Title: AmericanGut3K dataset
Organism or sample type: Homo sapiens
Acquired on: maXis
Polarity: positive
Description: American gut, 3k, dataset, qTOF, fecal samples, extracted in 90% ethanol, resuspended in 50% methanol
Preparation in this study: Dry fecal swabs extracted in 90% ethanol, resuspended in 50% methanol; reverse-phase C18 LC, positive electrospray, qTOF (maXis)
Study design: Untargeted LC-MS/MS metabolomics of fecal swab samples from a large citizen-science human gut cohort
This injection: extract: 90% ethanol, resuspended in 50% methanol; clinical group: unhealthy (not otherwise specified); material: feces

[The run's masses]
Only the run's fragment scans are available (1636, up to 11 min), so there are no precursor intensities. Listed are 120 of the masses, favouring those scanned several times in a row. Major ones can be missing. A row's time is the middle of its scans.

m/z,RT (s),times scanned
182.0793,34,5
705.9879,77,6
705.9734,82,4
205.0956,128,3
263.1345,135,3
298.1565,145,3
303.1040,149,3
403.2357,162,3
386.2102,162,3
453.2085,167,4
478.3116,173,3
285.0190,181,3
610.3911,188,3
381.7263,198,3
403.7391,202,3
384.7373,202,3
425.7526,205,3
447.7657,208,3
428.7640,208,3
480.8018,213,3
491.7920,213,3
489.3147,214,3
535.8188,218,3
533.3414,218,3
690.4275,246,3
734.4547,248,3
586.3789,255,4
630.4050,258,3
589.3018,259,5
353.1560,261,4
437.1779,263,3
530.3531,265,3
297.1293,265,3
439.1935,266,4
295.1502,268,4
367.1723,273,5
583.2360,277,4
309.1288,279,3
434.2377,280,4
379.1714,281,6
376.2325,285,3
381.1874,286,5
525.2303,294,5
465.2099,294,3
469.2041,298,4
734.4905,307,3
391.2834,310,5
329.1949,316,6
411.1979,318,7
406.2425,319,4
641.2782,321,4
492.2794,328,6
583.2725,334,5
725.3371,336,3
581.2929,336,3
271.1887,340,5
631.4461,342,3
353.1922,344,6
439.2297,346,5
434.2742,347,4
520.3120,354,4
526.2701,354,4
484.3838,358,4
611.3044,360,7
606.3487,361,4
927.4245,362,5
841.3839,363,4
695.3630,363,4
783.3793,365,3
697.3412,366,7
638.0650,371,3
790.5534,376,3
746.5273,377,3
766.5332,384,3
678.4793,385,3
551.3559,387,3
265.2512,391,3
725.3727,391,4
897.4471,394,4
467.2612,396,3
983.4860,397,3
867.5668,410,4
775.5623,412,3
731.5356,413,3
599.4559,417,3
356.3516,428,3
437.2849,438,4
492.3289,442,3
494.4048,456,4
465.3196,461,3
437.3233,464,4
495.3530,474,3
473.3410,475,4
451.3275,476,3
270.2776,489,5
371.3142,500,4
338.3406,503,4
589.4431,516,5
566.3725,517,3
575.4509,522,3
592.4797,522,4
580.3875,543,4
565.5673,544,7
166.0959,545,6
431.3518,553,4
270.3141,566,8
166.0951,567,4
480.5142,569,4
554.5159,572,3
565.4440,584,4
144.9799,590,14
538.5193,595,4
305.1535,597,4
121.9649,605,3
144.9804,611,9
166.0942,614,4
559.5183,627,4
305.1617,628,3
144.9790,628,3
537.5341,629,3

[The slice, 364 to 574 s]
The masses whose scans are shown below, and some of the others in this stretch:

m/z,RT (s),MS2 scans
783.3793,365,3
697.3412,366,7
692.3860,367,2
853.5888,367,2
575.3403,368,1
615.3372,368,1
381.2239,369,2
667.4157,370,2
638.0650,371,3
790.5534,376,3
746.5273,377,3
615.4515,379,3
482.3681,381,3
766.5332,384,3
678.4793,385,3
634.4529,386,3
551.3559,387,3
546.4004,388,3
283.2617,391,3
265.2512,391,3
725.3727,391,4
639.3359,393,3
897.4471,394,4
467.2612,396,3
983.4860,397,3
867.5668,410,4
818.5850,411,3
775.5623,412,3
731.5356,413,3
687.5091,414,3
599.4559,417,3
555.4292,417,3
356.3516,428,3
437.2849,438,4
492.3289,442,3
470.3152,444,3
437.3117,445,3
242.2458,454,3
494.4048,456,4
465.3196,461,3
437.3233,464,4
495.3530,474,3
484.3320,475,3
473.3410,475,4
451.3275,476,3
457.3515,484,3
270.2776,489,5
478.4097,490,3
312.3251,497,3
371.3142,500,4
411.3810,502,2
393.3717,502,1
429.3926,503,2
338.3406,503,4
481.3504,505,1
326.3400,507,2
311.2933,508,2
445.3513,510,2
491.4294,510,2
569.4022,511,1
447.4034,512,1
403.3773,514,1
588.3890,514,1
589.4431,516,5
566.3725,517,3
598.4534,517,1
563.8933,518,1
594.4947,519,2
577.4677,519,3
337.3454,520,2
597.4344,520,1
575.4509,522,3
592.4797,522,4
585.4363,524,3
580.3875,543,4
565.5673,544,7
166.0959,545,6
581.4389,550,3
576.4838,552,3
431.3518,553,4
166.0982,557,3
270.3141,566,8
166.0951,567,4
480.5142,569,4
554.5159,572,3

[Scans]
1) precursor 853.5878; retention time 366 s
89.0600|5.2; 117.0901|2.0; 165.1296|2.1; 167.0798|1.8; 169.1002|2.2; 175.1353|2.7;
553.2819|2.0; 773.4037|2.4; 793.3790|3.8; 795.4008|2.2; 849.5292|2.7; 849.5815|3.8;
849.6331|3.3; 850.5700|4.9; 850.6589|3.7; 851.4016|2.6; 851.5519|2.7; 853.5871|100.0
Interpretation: Best ion formula, uncertain: C42H86NaO15+. Another ion of the same compound would help confirm this.

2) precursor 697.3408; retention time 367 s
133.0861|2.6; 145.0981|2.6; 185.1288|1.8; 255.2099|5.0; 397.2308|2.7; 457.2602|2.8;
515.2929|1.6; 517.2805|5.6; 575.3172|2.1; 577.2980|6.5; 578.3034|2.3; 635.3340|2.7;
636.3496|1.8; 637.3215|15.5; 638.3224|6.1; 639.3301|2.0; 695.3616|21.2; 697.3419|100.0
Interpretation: Best ion formula, uncertain: C33H54NaO14+. This scan alone may not settle the call.
Peak formulas, by exact mass: 697.3419 C33H54NaO14+ (precursor); 639.3301 C31H52NaO12+ (C2H2O2 lost); 255.2099 C19H27+

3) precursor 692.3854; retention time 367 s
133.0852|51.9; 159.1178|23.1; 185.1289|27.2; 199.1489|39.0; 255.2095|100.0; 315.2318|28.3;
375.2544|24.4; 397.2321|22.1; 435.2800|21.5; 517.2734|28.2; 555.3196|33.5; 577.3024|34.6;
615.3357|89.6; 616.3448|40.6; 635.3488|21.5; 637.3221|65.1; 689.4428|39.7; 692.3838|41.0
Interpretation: Best ion formula, uncertain: C33H58NO14+. This scan alone may not settle the call.
Peak formulas, by exact mass: 692.3838 C33H58NO14+ (precursor); 635.3488 C30H53NO13+•; 616.3448 C31H52O12+•; 615.3357 C31H51O12+ (C2H7NO2 lost); 577.3024 C31H45O10+; 555.3196 C32H45NO7+•; 315.2318 C21H31O2+; 255.2095 C19H27+; 199.1489 C15H19+

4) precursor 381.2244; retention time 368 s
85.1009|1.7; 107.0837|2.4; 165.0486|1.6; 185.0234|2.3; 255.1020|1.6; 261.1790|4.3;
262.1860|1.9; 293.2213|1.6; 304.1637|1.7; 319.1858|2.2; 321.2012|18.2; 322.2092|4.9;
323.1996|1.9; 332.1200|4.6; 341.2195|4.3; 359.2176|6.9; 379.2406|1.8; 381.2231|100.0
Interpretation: Best ion formula, uncertain: C19H34NaO6+.

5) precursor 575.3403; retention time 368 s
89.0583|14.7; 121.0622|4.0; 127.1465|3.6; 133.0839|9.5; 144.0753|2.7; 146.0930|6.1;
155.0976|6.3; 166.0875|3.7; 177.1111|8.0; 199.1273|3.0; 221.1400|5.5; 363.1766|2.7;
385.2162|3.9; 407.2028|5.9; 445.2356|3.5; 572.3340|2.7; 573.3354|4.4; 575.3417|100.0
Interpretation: Best ion formula, uncertain: C29H51O11+. This scan alone may not settle the call.

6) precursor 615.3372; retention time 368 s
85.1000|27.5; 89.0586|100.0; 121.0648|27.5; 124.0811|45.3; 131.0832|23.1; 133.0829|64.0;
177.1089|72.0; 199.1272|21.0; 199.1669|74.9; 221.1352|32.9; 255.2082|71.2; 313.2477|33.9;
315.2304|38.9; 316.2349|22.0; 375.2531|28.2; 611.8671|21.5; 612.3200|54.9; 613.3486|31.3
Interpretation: Best ion formula, uncertain: C31H51O12+. This scan alone may not settle the call. Some main peaks are unassigned, so the spectrum may be mixed.

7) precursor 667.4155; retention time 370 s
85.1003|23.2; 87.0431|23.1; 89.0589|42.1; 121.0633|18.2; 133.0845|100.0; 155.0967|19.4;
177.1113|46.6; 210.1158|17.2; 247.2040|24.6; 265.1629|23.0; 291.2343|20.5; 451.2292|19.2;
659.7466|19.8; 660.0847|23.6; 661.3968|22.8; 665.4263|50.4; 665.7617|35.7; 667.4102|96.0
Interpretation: Small ions: 89.0589 C4H9O2+, 87.0431 C4H7O2+, 85.1003 C6H13+.

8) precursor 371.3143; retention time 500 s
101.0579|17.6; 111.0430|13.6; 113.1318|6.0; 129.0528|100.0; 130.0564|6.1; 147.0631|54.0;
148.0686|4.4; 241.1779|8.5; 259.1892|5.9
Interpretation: The ion is C22H43O4+. This scan alone may not settle the call. Some main peaks are unassigned, so the spectrum may be mixed.

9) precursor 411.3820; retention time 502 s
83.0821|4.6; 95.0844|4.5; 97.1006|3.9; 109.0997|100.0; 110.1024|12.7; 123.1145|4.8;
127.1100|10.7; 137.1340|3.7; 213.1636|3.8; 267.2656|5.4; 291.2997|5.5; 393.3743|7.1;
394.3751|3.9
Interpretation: The ion is C26H51O3+. This scan alone may not settle the call.

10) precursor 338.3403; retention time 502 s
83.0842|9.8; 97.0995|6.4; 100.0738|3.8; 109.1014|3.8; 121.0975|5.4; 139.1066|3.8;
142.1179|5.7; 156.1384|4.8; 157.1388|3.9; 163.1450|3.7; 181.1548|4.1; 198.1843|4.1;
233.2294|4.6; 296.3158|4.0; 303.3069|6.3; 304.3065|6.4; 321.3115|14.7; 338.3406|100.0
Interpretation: Best ion formula, uncertain: C22H44NO+. This scan alone may not settle the call.

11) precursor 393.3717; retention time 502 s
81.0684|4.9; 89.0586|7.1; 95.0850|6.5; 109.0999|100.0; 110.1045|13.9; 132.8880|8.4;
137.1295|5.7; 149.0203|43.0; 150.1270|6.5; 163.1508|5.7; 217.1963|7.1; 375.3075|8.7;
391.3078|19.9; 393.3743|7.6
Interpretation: The ion is C26H49O2+. This scan alone may not settle the call.
Peak formulas, by exact mass: 393.3743 C26H49O2+ (precursor); 109.0999 C8H13+; 95.0850 C7H11+

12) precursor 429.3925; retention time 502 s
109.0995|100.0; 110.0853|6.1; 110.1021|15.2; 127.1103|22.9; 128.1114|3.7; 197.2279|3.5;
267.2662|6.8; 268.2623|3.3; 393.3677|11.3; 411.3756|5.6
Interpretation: The ion is C26H53O4+. This scan alone may not settle the call. Some main peaks are unassigned, so the spectrum may be mixed.

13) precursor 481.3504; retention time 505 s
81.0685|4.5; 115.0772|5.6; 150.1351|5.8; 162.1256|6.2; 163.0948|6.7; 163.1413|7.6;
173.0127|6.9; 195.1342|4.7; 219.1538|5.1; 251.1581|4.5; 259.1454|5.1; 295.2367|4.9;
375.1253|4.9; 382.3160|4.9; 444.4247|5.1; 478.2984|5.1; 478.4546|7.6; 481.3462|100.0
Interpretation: Best ion formula, uncertain: C26H50NaO6+. Another ion of the same compound would help confirm this.

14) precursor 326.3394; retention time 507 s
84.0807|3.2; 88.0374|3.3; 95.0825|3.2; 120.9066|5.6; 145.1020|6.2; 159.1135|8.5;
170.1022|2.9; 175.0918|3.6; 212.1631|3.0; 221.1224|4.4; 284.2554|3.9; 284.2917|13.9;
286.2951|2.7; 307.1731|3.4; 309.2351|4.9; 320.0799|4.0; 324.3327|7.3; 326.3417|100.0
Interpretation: Best ion formula, uncertain: C21H44NO+. This scan alone may not settle the call.

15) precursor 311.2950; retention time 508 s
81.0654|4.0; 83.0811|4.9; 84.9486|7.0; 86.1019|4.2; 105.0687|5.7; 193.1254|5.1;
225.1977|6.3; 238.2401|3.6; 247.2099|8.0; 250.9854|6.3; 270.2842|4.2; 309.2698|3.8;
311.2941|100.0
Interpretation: Best ion formula, uncertain: C20H39O2+. This scan alone may not settle the call.

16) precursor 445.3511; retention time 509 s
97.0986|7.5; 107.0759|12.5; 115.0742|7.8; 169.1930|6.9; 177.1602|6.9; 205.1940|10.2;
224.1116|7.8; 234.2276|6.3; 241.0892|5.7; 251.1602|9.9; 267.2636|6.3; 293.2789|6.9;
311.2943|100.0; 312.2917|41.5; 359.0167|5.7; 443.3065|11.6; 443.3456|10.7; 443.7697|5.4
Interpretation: Best ion formula, uncertain: C25H49O6+. This scan alone may not settle the call.
Peak formulas, by exact mass: 311.2943 C20H39O2+; 205.1940 C15H25+; 115.0742 C6H11O2+

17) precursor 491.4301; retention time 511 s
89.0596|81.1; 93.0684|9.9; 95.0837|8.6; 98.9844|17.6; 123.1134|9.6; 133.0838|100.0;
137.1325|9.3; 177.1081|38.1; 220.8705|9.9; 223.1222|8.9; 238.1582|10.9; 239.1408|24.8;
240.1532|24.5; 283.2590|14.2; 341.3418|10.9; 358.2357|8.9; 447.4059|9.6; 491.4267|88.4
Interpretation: The ion is C28H59O6+. This scan alone may not settle the call.

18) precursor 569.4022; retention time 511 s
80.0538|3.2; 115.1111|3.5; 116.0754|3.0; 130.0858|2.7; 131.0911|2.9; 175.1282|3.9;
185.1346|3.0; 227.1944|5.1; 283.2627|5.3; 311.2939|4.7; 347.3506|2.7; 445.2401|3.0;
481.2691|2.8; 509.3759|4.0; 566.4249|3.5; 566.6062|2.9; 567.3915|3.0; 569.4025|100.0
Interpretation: Best ion formula, uncertain: C30H58NaO8+. This scan alone may not settle the call.

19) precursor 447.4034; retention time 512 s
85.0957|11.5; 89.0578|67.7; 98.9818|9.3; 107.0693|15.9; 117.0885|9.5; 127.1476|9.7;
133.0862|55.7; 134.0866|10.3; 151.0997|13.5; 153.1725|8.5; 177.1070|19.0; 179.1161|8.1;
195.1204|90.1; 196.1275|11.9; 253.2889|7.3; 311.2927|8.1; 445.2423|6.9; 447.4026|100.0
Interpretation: C26H55O5+; most likely C26H54O5 as [M+H]+. No structure assigned. Some main peaks are unassigned, so the spectrum may be mixed.

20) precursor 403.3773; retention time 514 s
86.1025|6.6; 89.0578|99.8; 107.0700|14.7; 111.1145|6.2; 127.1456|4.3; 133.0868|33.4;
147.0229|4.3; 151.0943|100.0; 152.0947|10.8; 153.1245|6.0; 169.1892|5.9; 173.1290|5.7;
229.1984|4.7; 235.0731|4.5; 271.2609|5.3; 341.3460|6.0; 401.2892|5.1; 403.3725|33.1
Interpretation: The ion is C24H51O4+. This scan alone may not settle the call. Some main peaks are unassigned, so the spectrum may be mixed.

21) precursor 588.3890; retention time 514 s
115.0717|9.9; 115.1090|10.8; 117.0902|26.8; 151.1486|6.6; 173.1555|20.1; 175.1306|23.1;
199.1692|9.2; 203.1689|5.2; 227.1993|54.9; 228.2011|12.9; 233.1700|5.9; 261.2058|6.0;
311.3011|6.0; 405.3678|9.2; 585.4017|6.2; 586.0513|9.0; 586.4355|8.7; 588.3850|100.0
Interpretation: Small ions: 151.1486 C11H19+.

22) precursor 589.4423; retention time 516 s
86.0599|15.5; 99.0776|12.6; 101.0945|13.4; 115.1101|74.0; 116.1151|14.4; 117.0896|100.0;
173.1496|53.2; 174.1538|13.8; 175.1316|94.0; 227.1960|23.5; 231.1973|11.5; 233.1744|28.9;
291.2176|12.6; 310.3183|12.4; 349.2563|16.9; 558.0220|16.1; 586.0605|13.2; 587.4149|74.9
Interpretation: Best ion formula, uncertain: C36H61O6+. This scan alone may not settle the call.

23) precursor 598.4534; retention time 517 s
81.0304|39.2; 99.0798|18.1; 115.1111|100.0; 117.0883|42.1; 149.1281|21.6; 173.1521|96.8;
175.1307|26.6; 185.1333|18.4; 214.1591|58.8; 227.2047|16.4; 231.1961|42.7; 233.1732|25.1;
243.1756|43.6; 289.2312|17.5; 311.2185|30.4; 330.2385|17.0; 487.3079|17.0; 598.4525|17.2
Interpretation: Best ion formula, uncertain: C30H64NO10+. This scan alone may not settle the call.

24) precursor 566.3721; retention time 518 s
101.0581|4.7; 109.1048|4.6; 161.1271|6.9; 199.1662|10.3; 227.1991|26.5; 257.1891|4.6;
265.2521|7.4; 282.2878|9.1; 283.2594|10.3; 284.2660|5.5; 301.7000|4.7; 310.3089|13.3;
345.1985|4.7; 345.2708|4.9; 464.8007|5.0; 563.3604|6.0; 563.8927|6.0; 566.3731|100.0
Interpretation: Unknown.

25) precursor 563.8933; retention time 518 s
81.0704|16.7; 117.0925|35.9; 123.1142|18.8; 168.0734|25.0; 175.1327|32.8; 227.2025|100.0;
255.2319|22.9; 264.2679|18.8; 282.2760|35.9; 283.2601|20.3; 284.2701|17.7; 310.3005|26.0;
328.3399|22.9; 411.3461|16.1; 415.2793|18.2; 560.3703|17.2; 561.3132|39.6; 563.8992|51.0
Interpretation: Small ions: 81.0704 C6H9+.

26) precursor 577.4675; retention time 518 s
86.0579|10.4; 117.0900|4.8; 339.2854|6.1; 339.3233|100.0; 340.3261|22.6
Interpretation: Best ion formula, uncertain: C32H65O8+. This scan alone may not settle the call.
Peak formulas, by exact mass: 339.3233 C22H43O2+; 117.0900 C6H13O2+
Ranked candidates for C32H64O8 [M+H]+: CCCCCCCCCCCCCCCCCC(=O)OCCCCOCCOCCOCCOCCOCCO (15%); none of these (85%)

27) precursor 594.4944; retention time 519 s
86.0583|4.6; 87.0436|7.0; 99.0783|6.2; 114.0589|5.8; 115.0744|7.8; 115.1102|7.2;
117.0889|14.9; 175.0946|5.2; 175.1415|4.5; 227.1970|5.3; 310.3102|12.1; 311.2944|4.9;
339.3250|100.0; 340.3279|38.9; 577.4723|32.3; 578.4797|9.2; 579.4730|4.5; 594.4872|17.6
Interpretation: Best ion formula, uncertain: C32H68NO8+. Another ion of the same compound would help confirm this. Some main peaks are unassigned, so the spectrum may be mixed.

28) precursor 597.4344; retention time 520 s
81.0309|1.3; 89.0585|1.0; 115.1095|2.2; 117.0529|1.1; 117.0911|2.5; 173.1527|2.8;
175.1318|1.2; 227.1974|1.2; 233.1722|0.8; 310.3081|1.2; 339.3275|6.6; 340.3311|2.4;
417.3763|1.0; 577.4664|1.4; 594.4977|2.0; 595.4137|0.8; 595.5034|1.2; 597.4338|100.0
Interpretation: Small ions: 117.0911 C6H13O2+, 89.0585 C4H9O2+.

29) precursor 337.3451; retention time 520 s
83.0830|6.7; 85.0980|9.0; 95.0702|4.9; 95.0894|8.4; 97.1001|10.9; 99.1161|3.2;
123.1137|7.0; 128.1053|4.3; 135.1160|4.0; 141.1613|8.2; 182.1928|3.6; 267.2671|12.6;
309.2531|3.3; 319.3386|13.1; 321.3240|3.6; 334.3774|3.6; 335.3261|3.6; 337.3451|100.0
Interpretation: Best ion formula, uncertain: C23H45O+. This scan alone may not settle the call.

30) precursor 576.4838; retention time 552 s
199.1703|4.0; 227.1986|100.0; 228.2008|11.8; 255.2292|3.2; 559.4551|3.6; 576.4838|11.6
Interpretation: The ion is C32H66NO7+. Another ion of the same compound would help confirm this.
Peak formulas, by exact mass: 576.4838 C32H66NO7+ (precursor); 227.1986 C14H27O2+

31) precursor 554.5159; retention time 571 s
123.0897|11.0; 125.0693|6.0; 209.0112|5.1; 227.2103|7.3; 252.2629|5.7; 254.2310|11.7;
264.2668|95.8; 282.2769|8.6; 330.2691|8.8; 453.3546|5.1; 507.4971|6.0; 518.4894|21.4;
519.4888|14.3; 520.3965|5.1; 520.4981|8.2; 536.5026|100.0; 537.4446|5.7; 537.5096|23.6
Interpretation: C34H68NO4+; most likely C34H67NO4 as [M+H]+. No structure assigned. Likely class: Organooxygen compounds.
Peak formulas, by exact mass: 536.5026 C34H66NO3+ (H2O lost); 518.4894 C34H64NO2+ (2 H2O lost); 282.2769 C18H36NO+; 264.2668 C18H34N+

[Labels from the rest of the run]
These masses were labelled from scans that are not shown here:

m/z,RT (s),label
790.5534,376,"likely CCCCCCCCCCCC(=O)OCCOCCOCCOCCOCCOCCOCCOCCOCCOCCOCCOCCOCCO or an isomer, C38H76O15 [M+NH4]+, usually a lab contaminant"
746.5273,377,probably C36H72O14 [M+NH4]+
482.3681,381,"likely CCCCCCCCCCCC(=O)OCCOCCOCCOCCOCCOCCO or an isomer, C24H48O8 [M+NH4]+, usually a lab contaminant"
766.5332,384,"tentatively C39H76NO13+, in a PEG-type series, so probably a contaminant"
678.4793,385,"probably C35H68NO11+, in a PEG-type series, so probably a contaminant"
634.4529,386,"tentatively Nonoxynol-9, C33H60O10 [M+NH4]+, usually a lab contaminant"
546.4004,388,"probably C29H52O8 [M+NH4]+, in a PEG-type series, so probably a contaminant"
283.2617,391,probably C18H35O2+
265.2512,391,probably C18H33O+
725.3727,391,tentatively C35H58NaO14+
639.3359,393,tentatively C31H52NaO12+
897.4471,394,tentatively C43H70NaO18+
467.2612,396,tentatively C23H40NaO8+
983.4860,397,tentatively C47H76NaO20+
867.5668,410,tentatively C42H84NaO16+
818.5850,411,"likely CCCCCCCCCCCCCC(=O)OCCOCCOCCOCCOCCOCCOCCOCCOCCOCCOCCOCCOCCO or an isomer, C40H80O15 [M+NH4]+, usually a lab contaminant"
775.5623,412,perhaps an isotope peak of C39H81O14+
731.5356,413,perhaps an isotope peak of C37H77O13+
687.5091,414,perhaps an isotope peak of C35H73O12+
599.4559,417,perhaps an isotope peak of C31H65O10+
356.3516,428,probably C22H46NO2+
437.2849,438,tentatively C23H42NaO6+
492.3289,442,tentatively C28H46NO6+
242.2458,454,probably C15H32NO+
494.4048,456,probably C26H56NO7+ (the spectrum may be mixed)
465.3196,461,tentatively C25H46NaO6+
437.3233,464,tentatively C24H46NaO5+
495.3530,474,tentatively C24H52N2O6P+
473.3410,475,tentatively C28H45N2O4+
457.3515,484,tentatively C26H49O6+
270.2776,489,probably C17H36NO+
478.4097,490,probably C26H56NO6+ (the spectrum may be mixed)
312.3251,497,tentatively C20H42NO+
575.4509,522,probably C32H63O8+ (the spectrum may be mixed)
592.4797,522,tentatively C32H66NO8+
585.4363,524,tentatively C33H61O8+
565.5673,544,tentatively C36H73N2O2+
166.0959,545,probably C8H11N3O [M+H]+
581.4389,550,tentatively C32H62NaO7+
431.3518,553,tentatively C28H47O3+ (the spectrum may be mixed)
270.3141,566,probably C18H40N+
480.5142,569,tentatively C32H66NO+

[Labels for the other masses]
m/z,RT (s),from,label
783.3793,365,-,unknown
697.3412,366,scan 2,tentatively C33H54NaO14+
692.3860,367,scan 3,tentatively C33H58NO14+
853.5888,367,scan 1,tentatively C42H86NaO15+
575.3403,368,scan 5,tentatively C29H51O11+
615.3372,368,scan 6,tentatively C31H51O12+ (the spectrum may be mixed)
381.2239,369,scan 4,tentatively C19H34NaO6+
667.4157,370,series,"likely a PEG-type polymer or detergent, one of a series 44.026 Da apart in neutral mass"
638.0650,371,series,"likely a PEG-type polymer or detergent, one of a series 44.026 Da apart in neutral mass"
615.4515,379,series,"likely a PEG-type polymer or detergent, one of a series 44.026 Da apart in neutral mass"
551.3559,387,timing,"probably [M+Na]+ of the molecule that gives 546.4004 (C29H52O8), in a PEG-type series, so probably a contaminant"
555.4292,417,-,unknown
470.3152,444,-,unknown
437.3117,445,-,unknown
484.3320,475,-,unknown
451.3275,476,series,"likely a PEG-type polymer or detergent, one of a series 44.026 Da apart in neutral mass"
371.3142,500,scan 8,probably C22H43O4+ (the spectrum may be mixed)
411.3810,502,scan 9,probably C26H51O3+
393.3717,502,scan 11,probably C26H49O2+
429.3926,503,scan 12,probably C26H53O4+ (the spectrum may be mixed)
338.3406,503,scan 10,tentatively C22H44NO+
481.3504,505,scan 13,tentatively C26H50NaO6+
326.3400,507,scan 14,tentatively C21H44NO+
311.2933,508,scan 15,tentatively C20H39O2+
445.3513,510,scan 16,tentatively C25H49O6+
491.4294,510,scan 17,probably C28H59O6+
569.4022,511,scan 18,tentatively C30H58NaO8+
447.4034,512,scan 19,probably C26H54O5 [M+H]+ (the spectrum may be mixed)
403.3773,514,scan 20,probably C24H51O4+ (the spectrum may be mixed)
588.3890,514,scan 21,unknown
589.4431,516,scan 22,tentatively C36H61O6+
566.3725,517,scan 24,unknown
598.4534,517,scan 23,tentatively C30H64NO10+
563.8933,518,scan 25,unknown
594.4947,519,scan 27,tentatively C32H68NO8+ (the spectrum may be mixed)
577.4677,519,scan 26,tentatively C32H65O8+
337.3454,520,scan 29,tentatively C23H45O+
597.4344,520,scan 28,unknown
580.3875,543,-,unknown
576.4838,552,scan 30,probably C32H66NO7+
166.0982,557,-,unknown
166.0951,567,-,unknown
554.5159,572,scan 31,probably C34H67NO4 [M+H]+

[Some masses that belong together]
- At 388 s, 2 masses probably come from one molecule, C29H52O8, in a PEG-type series, so probably a contaminant: 546.4004 [M+NH4]+ and 551.3559 [M+Na]+.